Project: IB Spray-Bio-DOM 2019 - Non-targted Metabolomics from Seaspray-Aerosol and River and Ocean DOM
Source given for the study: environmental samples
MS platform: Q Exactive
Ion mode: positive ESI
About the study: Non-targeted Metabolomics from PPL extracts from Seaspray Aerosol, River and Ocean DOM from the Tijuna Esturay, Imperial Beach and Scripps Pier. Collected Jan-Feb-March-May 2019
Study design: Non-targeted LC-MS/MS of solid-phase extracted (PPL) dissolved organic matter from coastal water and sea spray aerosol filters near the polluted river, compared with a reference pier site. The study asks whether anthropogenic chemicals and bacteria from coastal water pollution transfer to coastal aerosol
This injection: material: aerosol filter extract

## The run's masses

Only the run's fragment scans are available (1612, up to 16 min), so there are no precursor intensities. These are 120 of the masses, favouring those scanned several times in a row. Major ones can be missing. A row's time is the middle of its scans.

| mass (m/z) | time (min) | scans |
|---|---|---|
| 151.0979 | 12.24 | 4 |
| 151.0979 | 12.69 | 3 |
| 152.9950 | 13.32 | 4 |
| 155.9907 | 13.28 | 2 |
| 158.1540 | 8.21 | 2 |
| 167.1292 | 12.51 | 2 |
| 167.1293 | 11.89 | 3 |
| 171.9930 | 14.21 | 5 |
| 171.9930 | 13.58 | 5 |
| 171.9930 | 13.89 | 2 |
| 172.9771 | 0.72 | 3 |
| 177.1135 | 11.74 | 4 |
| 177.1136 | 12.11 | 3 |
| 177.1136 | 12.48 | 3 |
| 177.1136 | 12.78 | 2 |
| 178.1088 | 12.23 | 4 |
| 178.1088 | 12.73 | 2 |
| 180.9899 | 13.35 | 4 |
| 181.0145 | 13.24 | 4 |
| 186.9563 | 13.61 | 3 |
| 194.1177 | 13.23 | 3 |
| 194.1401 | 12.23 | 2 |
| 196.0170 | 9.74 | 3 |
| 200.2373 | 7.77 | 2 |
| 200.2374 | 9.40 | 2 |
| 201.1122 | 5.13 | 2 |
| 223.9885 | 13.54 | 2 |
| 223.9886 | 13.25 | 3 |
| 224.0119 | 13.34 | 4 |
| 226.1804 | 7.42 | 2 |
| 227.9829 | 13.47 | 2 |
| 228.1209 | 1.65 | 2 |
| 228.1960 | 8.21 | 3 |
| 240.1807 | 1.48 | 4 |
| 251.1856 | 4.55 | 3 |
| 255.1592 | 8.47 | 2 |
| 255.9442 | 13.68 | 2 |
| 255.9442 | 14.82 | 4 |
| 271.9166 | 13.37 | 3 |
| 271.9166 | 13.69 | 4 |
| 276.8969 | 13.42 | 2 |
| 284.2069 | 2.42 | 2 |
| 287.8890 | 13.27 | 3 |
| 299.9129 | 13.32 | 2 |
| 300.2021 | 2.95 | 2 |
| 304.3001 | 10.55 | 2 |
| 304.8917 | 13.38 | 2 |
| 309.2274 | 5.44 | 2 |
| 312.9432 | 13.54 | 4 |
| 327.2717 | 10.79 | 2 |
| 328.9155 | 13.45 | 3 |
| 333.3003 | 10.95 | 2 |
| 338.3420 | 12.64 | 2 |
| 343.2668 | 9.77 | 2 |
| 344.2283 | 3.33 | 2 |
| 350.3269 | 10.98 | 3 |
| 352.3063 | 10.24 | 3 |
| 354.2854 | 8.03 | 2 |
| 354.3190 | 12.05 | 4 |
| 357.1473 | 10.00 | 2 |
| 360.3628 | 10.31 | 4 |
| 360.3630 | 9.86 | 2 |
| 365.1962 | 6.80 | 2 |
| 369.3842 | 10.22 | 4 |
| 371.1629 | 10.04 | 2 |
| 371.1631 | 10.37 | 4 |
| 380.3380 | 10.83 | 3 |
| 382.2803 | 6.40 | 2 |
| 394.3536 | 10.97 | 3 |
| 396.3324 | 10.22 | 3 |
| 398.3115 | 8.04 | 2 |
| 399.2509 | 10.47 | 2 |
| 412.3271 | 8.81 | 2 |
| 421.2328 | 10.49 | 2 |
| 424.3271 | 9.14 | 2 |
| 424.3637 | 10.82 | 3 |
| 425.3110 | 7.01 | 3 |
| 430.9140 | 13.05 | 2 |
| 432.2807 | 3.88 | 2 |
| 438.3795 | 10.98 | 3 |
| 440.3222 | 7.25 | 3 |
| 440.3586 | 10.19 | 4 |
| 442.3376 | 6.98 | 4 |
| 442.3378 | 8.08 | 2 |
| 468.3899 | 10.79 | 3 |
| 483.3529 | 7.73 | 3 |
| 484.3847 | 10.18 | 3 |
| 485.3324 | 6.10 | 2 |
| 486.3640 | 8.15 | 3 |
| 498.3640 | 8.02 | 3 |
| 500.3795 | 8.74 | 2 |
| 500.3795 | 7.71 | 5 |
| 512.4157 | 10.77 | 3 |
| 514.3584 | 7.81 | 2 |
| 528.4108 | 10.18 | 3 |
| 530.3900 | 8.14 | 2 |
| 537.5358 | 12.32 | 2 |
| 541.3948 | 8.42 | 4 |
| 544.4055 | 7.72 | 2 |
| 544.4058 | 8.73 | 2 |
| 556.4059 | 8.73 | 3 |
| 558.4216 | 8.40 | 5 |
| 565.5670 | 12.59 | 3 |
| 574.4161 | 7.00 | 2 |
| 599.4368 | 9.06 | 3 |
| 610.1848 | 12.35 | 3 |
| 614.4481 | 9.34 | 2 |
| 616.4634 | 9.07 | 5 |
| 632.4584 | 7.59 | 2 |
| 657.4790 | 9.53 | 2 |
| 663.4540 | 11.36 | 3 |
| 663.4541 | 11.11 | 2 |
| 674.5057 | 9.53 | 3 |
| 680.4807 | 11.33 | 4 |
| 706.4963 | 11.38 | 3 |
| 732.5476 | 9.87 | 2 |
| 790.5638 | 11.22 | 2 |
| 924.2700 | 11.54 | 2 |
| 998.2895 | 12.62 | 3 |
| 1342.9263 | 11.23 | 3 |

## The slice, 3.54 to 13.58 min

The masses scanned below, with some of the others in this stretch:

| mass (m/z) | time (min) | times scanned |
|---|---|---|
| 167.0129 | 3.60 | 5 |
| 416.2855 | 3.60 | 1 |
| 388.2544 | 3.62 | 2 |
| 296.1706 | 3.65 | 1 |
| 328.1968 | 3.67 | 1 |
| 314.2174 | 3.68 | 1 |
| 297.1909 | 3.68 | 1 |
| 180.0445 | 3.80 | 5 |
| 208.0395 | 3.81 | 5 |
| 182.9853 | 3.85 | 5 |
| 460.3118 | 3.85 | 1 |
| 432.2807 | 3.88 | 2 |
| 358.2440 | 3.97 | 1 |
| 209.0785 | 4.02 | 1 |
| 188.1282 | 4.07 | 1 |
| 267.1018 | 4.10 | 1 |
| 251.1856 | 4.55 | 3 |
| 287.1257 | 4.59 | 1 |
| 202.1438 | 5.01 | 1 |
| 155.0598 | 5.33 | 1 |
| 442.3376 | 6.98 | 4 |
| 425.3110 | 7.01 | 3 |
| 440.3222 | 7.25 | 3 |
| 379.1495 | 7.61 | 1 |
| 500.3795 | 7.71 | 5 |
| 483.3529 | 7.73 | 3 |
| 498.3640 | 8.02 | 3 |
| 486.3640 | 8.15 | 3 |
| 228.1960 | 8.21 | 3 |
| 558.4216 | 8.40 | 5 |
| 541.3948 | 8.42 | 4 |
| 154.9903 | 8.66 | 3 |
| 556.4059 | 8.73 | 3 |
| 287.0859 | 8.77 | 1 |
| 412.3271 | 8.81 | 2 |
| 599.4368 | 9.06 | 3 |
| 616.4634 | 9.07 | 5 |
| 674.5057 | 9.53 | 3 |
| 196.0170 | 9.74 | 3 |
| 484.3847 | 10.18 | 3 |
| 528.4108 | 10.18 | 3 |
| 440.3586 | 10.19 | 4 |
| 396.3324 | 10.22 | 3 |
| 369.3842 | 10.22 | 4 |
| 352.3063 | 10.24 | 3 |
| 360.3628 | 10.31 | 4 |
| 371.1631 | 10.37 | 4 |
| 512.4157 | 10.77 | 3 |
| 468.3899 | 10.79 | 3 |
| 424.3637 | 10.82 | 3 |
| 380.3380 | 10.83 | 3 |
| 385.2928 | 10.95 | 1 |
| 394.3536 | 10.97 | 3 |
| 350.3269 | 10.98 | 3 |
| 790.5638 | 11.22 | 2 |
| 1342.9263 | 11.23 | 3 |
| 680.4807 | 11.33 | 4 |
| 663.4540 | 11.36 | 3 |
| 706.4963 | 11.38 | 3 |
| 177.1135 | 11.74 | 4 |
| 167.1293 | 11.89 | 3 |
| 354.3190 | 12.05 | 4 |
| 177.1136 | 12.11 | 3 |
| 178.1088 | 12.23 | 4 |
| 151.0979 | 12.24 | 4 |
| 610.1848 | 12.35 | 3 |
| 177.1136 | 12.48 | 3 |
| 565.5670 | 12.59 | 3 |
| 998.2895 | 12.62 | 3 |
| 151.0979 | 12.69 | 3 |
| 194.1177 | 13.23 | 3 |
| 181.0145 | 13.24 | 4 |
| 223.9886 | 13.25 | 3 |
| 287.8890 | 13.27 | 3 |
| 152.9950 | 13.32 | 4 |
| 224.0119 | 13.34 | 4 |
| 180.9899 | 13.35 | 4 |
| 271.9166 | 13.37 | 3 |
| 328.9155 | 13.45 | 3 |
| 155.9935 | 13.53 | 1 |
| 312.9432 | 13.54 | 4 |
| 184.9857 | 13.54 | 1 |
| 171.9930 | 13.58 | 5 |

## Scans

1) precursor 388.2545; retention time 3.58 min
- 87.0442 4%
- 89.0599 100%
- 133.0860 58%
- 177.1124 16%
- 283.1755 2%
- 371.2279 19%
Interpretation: Tentatively Octaethylene glycol, OCCOCCOCCOCCOCCOCCOCCOCCO (C16H34O9, [M+NH4]+). Confidence 0.59. Likely class: Organooxygen compounds.
Peak formulas, by exact mass: 371.2279 C16H35O9+ loss of NH3 | 177.1124 C8H17O4+ | 133.0860 C6H13O3+ | 89.0599 C4H9O2+
Chance of each structure for C16H34O9 [M+NH4]+: Octaethylene glycol, OCCOCCOCCOCCOCCOCCOCCOCCO: 0.59 | none of these: 0.41

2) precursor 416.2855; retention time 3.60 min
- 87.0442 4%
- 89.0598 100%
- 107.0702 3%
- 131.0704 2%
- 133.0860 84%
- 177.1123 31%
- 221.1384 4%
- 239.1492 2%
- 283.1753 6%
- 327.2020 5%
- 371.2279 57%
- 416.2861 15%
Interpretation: Likely formula C18H38O9 ([M+NH4]+, ion C18H42NO9+). Confidence 0.84. Likely class: Organooxygen compounds.
Peak formulas, by exact mass: 416.2861 precursor | 371.2279 C16H35O9+ loss of C2H7N | 327.2020 C14H31O8+ loss of C4H11NO | 283.1753 C12H27O7+ loss of C6H15NO2 | 221.1384 C10H21O5+ | 177.1123 C8H17O4+ | 133.0860 C6H13O3+ | 89.0598 C4H9O2+
Chance of each structure for C18H38O9 [M+NH4]+: 3,6,9,12,15,18,21,24-octaoxahexacosan-1-ol, CCOCCOCCOCCOCCOCCOCCOCCOCCO: 0.41 | none of these: 0.59

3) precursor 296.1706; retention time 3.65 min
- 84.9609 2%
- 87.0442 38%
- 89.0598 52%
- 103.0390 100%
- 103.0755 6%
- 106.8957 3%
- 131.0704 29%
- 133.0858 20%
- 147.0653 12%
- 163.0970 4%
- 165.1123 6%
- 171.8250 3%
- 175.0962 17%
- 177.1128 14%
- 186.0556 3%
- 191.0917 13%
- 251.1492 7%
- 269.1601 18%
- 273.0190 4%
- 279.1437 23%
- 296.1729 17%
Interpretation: Tentatively 1,4,7,10,13,16-hexaoxacyclooctadecan-2-one, O=C1COCCOCCOCCOCCOCCO1 (C12H22O7, [M+NH4]+). Confidence 0.66.
Peak formulas, by exact mass: 296.1729 precursor | 279.1437 C12H23O7+ loss of NH3 | 269.1601 C11H25O7+ loss of HCN | 251.1492 C11H23O6+ loss of CH3NO | 191.0917 C8H15O5+ loss of C4H11NO2 | 177.1128 C8H17O4+ loss of C4H9NO3 | 175.0962 C8H15O4+ loss of C4H11NO3 | 165.1123 C7H17O4+ loss of C5H9NO3 | 163.0970 C7H15O4+ loss of C5H11NO3 | 147.0653 C6H11O4+ loss of C6H15NO3 | 133.0858 C6H13O3+ loss of C6H13NO4 | 131.0704 C6H11O3+ loss of C6H15NO4 | 103.0755 C5H11O2+ loss of C7H15NO5 | 103.0390 C4H7O3+ loss of C8H19NO4 | 89.0598 C4H9O2+ | 87.0442 C4H7O2+
Chance of each structure for C12H22O7 [M+NH4]+: 1,4,7,10,13,16-hexaoxacyclooctadecan-2-one, O=C1COCCOCCOCCOCCOCCO1: 0.66 | none of these: 0.34

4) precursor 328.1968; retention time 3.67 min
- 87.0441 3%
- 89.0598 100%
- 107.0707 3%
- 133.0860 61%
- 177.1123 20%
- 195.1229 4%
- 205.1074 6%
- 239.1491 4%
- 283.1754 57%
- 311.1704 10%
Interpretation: Tentatively O=COCCOCCOCCOCCOCCOCCO (C13H26O8, [M+NH4]+). Confidence 0.65. Likely class: Carboxylic acids and derivatives.
Peak formulas, by exact mass: 311.1704 C13H27O8+ loss of NH3 | 283.1754 C12H27O7+ loss of CH3NO | 239.1491 C10H23O6+ loss of C3H7NO2 | 177.1123 C8H17O4+ loss of C5H13NO4 | 133.0860 C6H13O3+ loss of C7H17NO5 | 89.0598 C4H9O2+
Chance of each structure for C13H26O8 [M+NH4]+: O=COCCOCCOCCOCCOCCOCCO: 0.65 | none of these: 0.35

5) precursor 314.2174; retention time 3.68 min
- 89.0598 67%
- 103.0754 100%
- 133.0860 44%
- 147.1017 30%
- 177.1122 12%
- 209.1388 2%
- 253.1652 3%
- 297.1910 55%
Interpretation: Likely hexaethylene glycol monomethyl ether, COCCOCCOCCOCCOCCOCCO (C13H28O7, [M+NH4]+). Confidence 0.80.
Peak formulas, by exact mass: 297.1910 C13H29O7+ loss of NH3 | 147.1017 C7H15O3+ | 133.0860 C6H13O3+ | 103.0754 C5H11O2+ | 89.0598 C4H9O2+
Chance of each structure for C13H28O7 [M+NH4]+: hexaethylene glycol monomethyl ether, COCCOCCOCCOCCOCCOCCO: 0.80 | none of these: 0.20

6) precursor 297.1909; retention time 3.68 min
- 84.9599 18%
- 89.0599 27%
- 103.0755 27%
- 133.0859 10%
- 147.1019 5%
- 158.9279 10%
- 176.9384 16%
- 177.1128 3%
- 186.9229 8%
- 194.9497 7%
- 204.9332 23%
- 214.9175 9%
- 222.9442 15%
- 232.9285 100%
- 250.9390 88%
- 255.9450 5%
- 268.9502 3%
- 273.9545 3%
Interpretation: Elutes with scan 5, and the two masses fit one molecule, C13H28O7, as [M+NH4]+ there and [M+H]+ here. So this ion is probably C13H29O7+.

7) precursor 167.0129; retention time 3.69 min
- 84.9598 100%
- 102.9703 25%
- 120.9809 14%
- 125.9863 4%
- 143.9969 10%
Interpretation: Reads as inorganic or metal-containing ion. Confidence 0.80.

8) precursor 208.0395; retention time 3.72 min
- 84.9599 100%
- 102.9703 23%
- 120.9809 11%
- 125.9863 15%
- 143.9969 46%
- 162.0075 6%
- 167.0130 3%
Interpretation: Reads as calcium adduct ion (CaC7H10N3O2+). Confidence 0.80.

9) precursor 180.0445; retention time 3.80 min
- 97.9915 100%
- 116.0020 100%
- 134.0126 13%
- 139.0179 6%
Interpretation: Reads as calcium adduct ion (CaC6H10N3O+). Confidence 0.90.

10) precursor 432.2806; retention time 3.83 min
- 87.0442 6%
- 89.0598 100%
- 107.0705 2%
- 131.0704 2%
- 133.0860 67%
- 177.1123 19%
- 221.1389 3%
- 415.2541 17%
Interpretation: Likely Nonaethylene glycol, OCCOCCOCCOCCOCCOCCOCCOCCOCCO (C18H38O10, [M+NH4]+). Confidence 0.72. Likely class: Organooxygen compounds.
Peak formulas, by exact mass: 415.2541 C18H39O10+ loss of NH3 | 177.1123 C8H17O4+ | 133.0860 C6H13O3+ | 89.0598 C4H9O2+ | 87.0442 C4H7O2+
Chance of each structure for C18H38O10 [M+NH4]+: Nonaethylene glycol, OCCOCCOCCOCCOCCOCCOCCOCCOCCO: 0.72 | none of these: 0.28

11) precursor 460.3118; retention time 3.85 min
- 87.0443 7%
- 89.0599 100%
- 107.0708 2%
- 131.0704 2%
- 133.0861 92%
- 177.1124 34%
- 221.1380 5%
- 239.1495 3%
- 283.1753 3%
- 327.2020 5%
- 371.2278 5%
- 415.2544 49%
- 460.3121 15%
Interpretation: Tentatively PEG-10EO, CCOCCOCCOCCOCCOCCOCCOCCOCCOCCO (C20H42O10, [M+NH4]+). Confidence 0.55. Likely class: Organooxygen compounds.
Peak formulas, by exact mass: 460.3121 precursor | 415.2544 C18H39O10+ loss of C2H7N | 371.2278 C16H35O9+ loss of C4H11NO | 327.2020 C14H31O8+ loss of C6H15NO2 | 221.1380 C10H21O5+ | 177.1124 C8H17O4+ | 133.0861 C6H13O3+ | 89.0599 C4H9O2+ | 87.0443 C4H7O2+
Chance of each structure for C20H42O10 [M+NH4]+: PEG-10EO, CCOCCOCCOCCOCCOCCOCCOCCOCCOCCO: 0.55 | none of these: 0.45

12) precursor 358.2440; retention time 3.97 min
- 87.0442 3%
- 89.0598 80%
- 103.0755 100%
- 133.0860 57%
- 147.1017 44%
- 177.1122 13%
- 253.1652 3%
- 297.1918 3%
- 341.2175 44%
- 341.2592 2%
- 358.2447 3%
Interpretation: Likely COCCOCCOCCOCCOCCOCCOCCO (C15H32O8, [M+NH4]+). Confidence 0.76. Likely class: Organooxygen compounds.
Peak formulas, by exact mass: 358.2447 precursor | 341.2175 C15H33O8+ loss of NH3 | 177.1122 C8H17O4+ | 147.1017 C7H15O3+ | 133.0860 C6H13O3+ | 103.0755 C5H11O2+ | 89.0598 C4H9O2+
Chance of each structure for C15H32O8 [M+NH4]+: COCCOCCOCCOCCOCCOCCOCCO: 0.76 | none of these: 0.24

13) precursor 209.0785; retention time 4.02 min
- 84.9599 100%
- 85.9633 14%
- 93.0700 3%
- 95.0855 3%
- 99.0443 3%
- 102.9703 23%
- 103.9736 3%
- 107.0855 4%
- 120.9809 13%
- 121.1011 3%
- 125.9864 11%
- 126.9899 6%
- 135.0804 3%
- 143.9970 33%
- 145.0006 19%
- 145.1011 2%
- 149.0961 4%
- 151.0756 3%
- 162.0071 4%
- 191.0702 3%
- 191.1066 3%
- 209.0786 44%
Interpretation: The ion is C9H14NaO4+. Another ion of the same compound would help confirm this. Much of the strong signal is not assigned to this ion.

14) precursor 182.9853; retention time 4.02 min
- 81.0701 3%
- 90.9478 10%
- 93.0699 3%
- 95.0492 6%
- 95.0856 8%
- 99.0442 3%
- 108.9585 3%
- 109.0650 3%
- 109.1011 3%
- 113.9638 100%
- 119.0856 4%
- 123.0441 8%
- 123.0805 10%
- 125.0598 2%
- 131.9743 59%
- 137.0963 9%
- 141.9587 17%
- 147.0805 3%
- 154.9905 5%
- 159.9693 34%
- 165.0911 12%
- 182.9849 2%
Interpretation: Reads as inorganic or metal-containing ion. This scan alone may not settle the call. Confidence 0.78.

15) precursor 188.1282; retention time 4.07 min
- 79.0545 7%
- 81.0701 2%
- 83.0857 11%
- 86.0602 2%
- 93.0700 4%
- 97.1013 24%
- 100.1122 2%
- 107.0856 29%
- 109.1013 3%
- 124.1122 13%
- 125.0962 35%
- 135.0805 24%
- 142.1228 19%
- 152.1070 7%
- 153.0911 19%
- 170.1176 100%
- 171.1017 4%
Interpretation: Tentatively 9-amino-9-oxononanoic acid, NC(=O)CCCCCCCC(=O)O (C9H17NO3, [M+H]+). Confidence 0.53. Likely class: Fatty Acyls.
Peak formulas, by exact mass: 171.1017 C9H15O3+ loss of NH3 | 170.1176 C9H16NO2+ loss of H2O | 153.0911 C9H13O2+ loss of H2O + NH3 | 152.1070 C9H14NO+ loss of 2 H2O | 142.1228 C8H16NO+ loss of CH2O2 | 135.0805 C9H11O+ loss of 2 H2O + NH3 | 125.0962 C8H13O+ loss of CH5NO2 | 124.1122 C8H14N+ loss of CH2O2 + H2O | 107.0856 C8H11+ | 97.1013 C7H13+ loss of C2H5NO3 | 93.0700 C7H9+ | 83.0857 C6H11+ loss of C3H7NO3 | 79.0545 C6H7+
Chance of each structure for C9H17NO3 [M+H]+: 9-amino-9-oxononanoic acid, NC(=O)CCCCCCCC(=O)O: 0.53 | 8-amino-7-oxononanoic acid, CC(N)C(=O)CCCCCC(=O)O: 0.07 | 8-amino-2-methyl-8-oxooctanoic acid, CC(CCCCCC(N)=O)C(=O)O: 0.05 | none of these: 0.35

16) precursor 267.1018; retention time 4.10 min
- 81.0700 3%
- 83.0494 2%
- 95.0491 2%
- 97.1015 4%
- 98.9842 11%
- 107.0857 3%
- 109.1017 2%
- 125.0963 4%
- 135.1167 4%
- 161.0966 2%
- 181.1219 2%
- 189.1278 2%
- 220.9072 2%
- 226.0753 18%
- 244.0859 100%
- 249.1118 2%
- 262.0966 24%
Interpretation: Best ion formula, uncertain: C17H15O3+. The call may need more than this one scan. Much of the strong signal is not assigned to this ion.

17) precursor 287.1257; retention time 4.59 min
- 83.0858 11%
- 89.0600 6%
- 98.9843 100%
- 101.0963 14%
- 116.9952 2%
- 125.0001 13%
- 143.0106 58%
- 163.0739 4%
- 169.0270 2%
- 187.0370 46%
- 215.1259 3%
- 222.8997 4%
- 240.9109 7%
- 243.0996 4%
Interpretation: Likely formula C10H23O7P ([M+H]+, ion C10H24O7P+). Confidence 0.88. Likely class: Organic phosphoric acids and derivatives.
Peak formulas, by exact mass: 243.0996 C8H20O6P+ loss of C2H4O | 187.0370 C4H12O6P+ loss of C6H12O | 143.0106 C2H8O5P+ loss of C8H16O2 | 125.0001 C2H6O4P+ loss of C8H18O3 | 101.0963 C6H13O+ loss of C4H11O6P | 98.9843 H4O4P+ loss of C10H20O3 | 89.0600 C4H9O2+ loss of C6H15O5P | 83.0858 C6H11+
Chance of each structure for C10H23O7P [M+H]+: O=P(OCCO)(OCCO)OCCCCCCO (in silico): 0.06 | CCCCOCCOP(=O)(OCCO)OCCO (in silico): 0.05 | none of these: 0.89

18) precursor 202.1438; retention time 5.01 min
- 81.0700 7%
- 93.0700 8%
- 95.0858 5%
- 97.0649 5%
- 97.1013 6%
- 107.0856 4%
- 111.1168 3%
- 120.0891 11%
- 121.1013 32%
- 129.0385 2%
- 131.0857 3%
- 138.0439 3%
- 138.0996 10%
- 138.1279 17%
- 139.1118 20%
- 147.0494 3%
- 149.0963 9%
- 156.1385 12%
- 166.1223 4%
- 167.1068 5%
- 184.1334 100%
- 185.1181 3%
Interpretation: Tentatively 10-amino-10-oxodecanoic acid, NC(=O)CCCCCCCCC(=O)O (C10H19NO3, [M+H]+). Confidence 0.61.
Peak formulas, by exact mass: 184.1334 C10H18NO2+ loss of H2O | 167.1068 C10H15O2+ loss of H2O + NH3 | 156.1385 C9H18NO+ loss of CH2O2 | 149.0963 C10H13O+ loss of 2 H2O + NH3 | 139.1118 C9H15O+ loss of CH5NO2 | 138.1279 C9H16N+ loss of CH2O2 + H2O | 121.1013 C9H13+ | 107.0856 C8H11+ | 97.1013 C7H13+ loss of C3H7NO3 | 97.0649 C6H9O+ loss of C4H11NO2 | 95.0858 C7H11+ loss of C3H9NO3 | 93.0700 C7H9+ | 81.0700 C6H9+ loss of C4H11NO3
Chance of each structure for C10H19NO3 [M+H]+: 10-amino-10-oxodecanoic acid, NC(=O)CCCCCCCCC(=O)O: 0.61 | 8-amino-3,6-dimethyl-8-oxooctanoic acid, CC(CCC(C)CC(=O)O)CC(N)=O: 0.08 | none of these: 0.31

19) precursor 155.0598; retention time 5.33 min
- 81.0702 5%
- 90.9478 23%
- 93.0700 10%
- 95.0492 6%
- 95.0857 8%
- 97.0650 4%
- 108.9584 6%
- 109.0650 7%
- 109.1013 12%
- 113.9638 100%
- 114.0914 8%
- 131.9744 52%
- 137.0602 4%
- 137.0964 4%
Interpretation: By mass alone: 109.0650 C7H9O+, 81.0702 C6H9+.

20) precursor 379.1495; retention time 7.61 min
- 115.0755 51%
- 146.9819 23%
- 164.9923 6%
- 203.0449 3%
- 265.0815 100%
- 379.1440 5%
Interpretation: Likely formula C14H29O8P ([M+Na]+, ion C14H29NaO8P+). Confidence 0.77.
Peak formulas, by exact mass: 265.0815 C8H19NaO6P+ loss of C6H10O2 | 164.9923 C2H7NaO5P+ | 146.9819 C2H5NaO4P+ | 115.0755 C6H11O2+

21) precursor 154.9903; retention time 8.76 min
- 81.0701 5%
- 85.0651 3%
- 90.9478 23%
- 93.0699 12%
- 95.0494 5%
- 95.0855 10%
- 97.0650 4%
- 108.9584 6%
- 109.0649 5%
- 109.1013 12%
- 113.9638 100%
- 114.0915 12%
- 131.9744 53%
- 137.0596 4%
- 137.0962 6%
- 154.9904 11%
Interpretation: Reads as iron adduct ion (FeC4H7N2O+). Confidence 0.92.

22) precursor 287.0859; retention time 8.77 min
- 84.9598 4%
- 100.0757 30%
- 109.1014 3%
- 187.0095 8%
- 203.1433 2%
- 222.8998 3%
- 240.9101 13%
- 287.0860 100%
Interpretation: By mass alone: 100.0757 C5H10NO+.

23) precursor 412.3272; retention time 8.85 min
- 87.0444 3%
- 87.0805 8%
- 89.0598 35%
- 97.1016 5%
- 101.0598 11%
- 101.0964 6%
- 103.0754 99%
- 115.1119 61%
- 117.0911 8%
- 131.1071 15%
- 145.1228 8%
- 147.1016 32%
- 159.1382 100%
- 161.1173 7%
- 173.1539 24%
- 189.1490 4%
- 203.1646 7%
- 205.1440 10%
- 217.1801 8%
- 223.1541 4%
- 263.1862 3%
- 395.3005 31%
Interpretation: Likely formula C20H42O7 ([M+NH4]+, ion C20H46NO7+). Confidence 0.88. Likely class: Organooxygen compounds.
Peak formulas, by exact mass: 395.3005 C20H43O7+ loss of NH3 | 223.1541 C10H23O5+ loss of C10H23NO2 | 217.1801 C12H25O3+ | 205.1440 C10H21O4+ | 203.1646 C11H23O3+ | 173.1539 C10H21O2+ | 161.1173 C8H17O3+ | 159.1382 C9H19O2+ | 147.1016 C7H15O3+ | 145.1228 C8H17O2+ | 131.1071 C7H15O2+ | 117.0911 C6H13O2+ | 115.1119 C7H15O+ | 103.0754 C5H11O2+ | 101.0964 C6H13O+ | 101.0598 C5H9O2+ | 97.1016 C7H13+ | 89.0598 C4H9O2+ | 87.0805 C5H11O+

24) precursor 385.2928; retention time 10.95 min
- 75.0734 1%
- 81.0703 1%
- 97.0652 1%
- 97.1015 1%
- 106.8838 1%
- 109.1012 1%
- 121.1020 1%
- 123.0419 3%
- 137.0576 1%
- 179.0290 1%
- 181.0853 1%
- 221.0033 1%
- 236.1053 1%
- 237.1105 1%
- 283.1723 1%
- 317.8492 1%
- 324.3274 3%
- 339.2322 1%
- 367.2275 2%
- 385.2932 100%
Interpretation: The ion is C20H42NaO5+. Another ion of the same compound would help confirm this.

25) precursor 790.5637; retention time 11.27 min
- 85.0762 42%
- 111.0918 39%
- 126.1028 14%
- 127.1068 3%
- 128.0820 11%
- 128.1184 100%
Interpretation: By mass alone: 128.1184 C6H14N3+, 128.0820 C5H10N3O+, 126.1028 C6H12N3+, 111.0918 C6H11N2+, 85.0762 C4H9N2+.

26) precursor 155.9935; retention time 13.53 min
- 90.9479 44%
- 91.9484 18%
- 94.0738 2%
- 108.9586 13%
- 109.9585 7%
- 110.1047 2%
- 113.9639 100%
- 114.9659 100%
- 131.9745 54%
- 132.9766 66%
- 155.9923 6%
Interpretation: Reads as inorganic or metal-containing ion. Confidence 0.80.

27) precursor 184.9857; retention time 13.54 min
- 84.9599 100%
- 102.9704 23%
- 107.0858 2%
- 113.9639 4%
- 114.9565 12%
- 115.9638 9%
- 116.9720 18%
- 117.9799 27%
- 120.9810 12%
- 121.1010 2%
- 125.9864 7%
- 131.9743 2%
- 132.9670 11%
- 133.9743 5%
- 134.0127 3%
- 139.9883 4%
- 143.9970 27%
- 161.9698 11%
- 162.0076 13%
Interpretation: Reads as inorganic or metal-containing ion. Confidence 0.80.

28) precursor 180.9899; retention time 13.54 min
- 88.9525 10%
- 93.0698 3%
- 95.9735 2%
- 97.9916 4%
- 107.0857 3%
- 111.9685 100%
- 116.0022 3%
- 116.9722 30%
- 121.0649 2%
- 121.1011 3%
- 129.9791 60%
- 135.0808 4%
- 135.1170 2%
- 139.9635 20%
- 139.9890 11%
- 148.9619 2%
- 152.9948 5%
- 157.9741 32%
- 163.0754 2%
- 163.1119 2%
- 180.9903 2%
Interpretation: Reads as inorganic or metal-containing ion. Confidence 0.80.

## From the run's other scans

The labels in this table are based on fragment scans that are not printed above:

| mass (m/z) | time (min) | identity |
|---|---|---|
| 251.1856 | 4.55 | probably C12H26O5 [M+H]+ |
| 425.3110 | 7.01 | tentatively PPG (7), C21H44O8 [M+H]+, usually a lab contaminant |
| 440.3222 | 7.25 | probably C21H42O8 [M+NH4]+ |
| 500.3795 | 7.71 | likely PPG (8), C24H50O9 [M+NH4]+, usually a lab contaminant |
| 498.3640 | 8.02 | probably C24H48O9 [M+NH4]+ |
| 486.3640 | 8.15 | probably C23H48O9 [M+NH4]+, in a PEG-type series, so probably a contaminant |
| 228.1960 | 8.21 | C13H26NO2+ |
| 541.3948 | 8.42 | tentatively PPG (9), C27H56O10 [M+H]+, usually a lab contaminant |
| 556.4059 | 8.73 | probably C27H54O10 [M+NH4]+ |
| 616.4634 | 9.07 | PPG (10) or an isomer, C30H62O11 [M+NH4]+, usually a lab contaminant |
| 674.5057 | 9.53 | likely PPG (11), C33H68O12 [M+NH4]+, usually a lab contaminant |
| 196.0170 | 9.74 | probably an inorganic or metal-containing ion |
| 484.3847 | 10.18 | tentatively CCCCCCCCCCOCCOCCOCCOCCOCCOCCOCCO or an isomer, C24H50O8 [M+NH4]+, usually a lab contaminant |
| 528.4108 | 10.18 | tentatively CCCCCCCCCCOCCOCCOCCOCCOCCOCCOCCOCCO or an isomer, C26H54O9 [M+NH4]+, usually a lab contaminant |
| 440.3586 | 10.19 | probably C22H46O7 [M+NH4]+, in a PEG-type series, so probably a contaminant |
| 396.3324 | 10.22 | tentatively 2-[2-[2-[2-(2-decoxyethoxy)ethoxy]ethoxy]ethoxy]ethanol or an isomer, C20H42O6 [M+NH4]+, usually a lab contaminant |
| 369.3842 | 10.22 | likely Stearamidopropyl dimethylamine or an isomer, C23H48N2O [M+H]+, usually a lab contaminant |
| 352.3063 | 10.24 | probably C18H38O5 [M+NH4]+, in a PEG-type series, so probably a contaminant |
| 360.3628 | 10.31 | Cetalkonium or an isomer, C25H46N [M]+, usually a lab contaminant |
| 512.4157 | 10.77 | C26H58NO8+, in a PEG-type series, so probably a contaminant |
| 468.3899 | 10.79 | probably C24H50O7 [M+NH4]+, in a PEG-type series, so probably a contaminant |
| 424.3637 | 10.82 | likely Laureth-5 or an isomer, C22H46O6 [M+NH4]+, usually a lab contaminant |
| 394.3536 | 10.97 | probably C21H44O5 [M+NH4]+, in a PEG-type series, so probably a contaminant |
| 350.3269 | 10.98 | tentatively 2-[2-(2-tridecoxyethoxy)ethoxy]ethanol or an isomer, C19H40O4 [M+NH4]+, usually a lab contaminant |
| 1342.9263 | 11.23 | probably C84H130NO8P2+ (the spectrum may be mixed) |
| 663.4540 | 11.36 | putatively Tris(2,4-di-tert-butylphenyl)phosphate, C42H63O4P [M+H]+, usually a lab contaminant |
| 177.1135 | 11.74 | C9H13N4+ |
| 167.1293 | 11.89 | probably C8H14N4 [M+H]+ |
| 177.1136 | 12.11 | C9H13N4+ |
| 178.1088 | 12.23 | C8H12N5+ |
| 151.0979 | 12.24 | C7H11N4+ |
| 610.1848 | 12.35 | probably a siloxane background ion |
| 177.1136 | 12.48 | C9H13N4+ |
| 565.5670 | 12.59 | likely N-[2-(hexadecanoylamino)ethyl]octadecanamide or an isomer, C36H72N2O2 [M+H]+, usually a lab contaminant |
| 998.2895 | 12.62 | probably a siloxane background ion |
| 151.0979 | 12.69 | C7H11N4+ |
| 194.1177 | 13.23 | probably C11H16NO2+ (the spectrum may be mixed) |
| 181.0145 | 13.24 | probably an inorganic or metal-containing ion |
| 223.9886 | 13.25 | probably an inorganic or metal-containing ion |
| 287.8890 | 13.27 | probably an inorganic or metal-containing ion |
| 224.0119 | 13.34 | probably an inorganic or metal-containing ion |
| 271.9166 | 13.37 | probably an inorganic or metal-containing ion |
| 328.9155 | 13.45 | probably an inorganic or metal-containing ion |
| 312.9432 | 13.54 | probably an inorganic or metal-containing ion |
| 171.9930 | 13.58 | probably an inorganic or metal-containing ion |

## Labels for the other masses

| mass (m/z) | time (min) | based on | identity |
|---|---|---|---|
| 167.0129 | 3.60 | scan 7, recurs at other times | probably an inorganic or metal-containing ion (perhaps background, or a peak's tail) |
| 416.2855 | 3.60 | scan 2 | probably C18H38O9 [M+NH4]+, in a PEG-type series, so probably a contaminant |
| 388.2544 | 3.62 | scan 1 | tentatively Octaethylene glycol, C16H34O9 [M+NH4]+, usually a lab contaminant |
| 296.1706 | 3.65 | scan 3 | tentatively 1,4,7,10,13,16-hexaoxacyclooctadecan-2-one, C12H22O7 [M+NH4]+, usually a lab contaminant |
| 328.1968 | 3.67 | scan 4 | tentatively O=COCCOCCOCCOCCOCCOCCO, C13H26O8 [M+NH4]+, usually a lab contaminant |
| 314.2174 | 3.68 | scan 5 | likely hexaethylene glycol monomethyl ether, C13H28O7 [M+NH4]+, usually a lab contaminant |
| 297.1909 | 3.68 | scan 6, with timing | probably [M+H]+ of the molecule that gives 314.2174 (likely hexaethylene glycol monomethyl ether), usually a lab contaminant |
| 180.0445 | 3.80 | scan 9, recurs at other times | probably a calcium adduct ion (perhaps background, or a peak's tail) |
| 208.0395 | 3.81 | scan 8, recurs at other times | probably a calcium adduct ion (perhaps background, or a peak's tail) |
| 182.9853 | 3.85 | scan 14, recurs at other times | probably an inorganic or metal-containing ion (perhaps background, or a peak's tail) |
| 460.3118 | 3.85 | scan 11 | tentatively PEG-10EO, C20H42O10 [M+NH4]+, usually a lab contaminant |
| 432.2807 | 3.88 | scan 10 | likely Nonaethylene glycol, C18H38O10 [M+NH4]+, usually a lab contaminant |
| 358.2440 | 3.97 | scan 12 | likely COCCOCCOCCOCCOCCOCCOCCO, C15H32O8 [M+NH4]+, usually a lab contaminant |
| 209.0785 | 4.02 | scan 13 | probably C9H14NaO4+ (the spectrum may be mixed) |
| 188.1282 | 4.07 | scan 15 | tentatively 9-amino-9-oxononanoic acid, C9H17NO3 [M+H]+ |
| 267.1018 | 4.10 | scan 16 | tentatively C17H15O3+ (the spectrum may be mixed) |
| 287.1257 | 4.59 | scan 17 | probably C10H23O7P [M+H]+ |
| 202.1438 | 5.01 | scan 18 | tentatively 10-amino-10-oxodecanoic acid, C10H19NO3 [M+H]+ |
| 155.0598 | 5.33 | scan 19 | unassigned |
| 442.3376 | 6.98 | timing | probably [M+NH4]+ of the molecule that gives 425.3110 (tentatively PPG (7)), usually a lab contaminant |
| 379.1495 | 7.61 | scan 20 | probably C14H29O8P [M+Na]+ |
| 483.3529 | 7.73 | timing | probably [M+H]+ of the molecule that gives 500.3795 (likely PPG (8)), usually a lab contaminant |
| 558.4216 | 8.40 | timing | probably [M+NH4]+ of the molecule that gives 541.3948 (tentatively PPG (9)), usually a lab contaminant |
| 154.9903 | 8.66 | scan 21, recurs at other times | probably an iron adduct ion (perhaps background, or a peak's tail) |
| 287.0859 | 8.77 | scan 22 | unassigned |
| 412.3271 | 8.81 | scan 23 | probably C20H42O7 [M+NH4]+, in a PEG-type series, so probably a contaminant |
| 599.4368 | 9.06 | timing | probably [M+H]+ of the molecule that gives 616.4634 (PPG (10) or an isomer), usually a lab contaminant |
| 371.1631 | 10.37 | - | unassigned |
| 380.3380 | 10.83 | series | likely a PEG-type polymer or detergent, in a series 44.026 Da apart in neutral mass |
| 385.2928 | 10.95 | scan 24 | probably C20H42NaO5+ |
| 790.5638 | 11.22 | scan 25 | unassigned |
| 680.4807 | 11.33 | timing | probably [M+NH4]+ of the molecule that gives 663.4540 (putatively Tris(2,4-di-tert-butylphenyl)phosphate), usually a lab contaminant |
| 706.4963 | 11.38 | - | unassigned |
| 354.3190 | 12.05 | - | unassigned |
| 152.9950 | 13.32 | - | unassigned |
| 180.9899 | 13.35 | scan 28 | probably an inorganic or metal-containing ion |
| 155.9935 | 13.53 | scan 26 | probably an inorganic or metal-containing ion |
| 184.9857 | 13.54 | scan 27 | probably an inorganic or metal-containing ion |

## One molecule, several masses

- At 3.68 min, 2 masses probably come from one molecule, likely hexaethylene glycol monomethyl ether (C13H28O7), usually a lab contaminant: 314.2174 [M+NH4]+ and 297.1909 [M+H]+.
- At 7.01 min, 2 masses probably come from one molecule, tentatively PPG (7) (C21H44O8), usually a lab contaminant: 425.3110 [M+H]+ and 442.3376 [M+NH4]+.
- At 7.71 min, 2 masses probably come from one molecule, likely PPG (8) (C24H50O9), usually a lab contaminant: 500.3795 [M+NH4]+ and 483.3529 [M+H]+.
- At 8.42 min, 2 masses probably come from one molecule, tentatively PPG (9) (C27H56O10), usually a lab contaminant: 541.3948 [M+H]+ and 558.4216 [M+NH4]+.
- At 9.07 min, 2 masses probably come from one molecule, PPG (10) or an isomer (C30H62O11), usually a lab contaminant: 616.4634 [M+NH4]+ and 599.4368 [M+H]+.
- At 11.36 min, 2 masses probably come from one molecule, putatively Tris(2,4-di-tert-butylphenyl)phosphate (C42H63O4P), usually a lab contaminant: 663.4540 [M+H]+ and 680.4807 [M+NH4]+.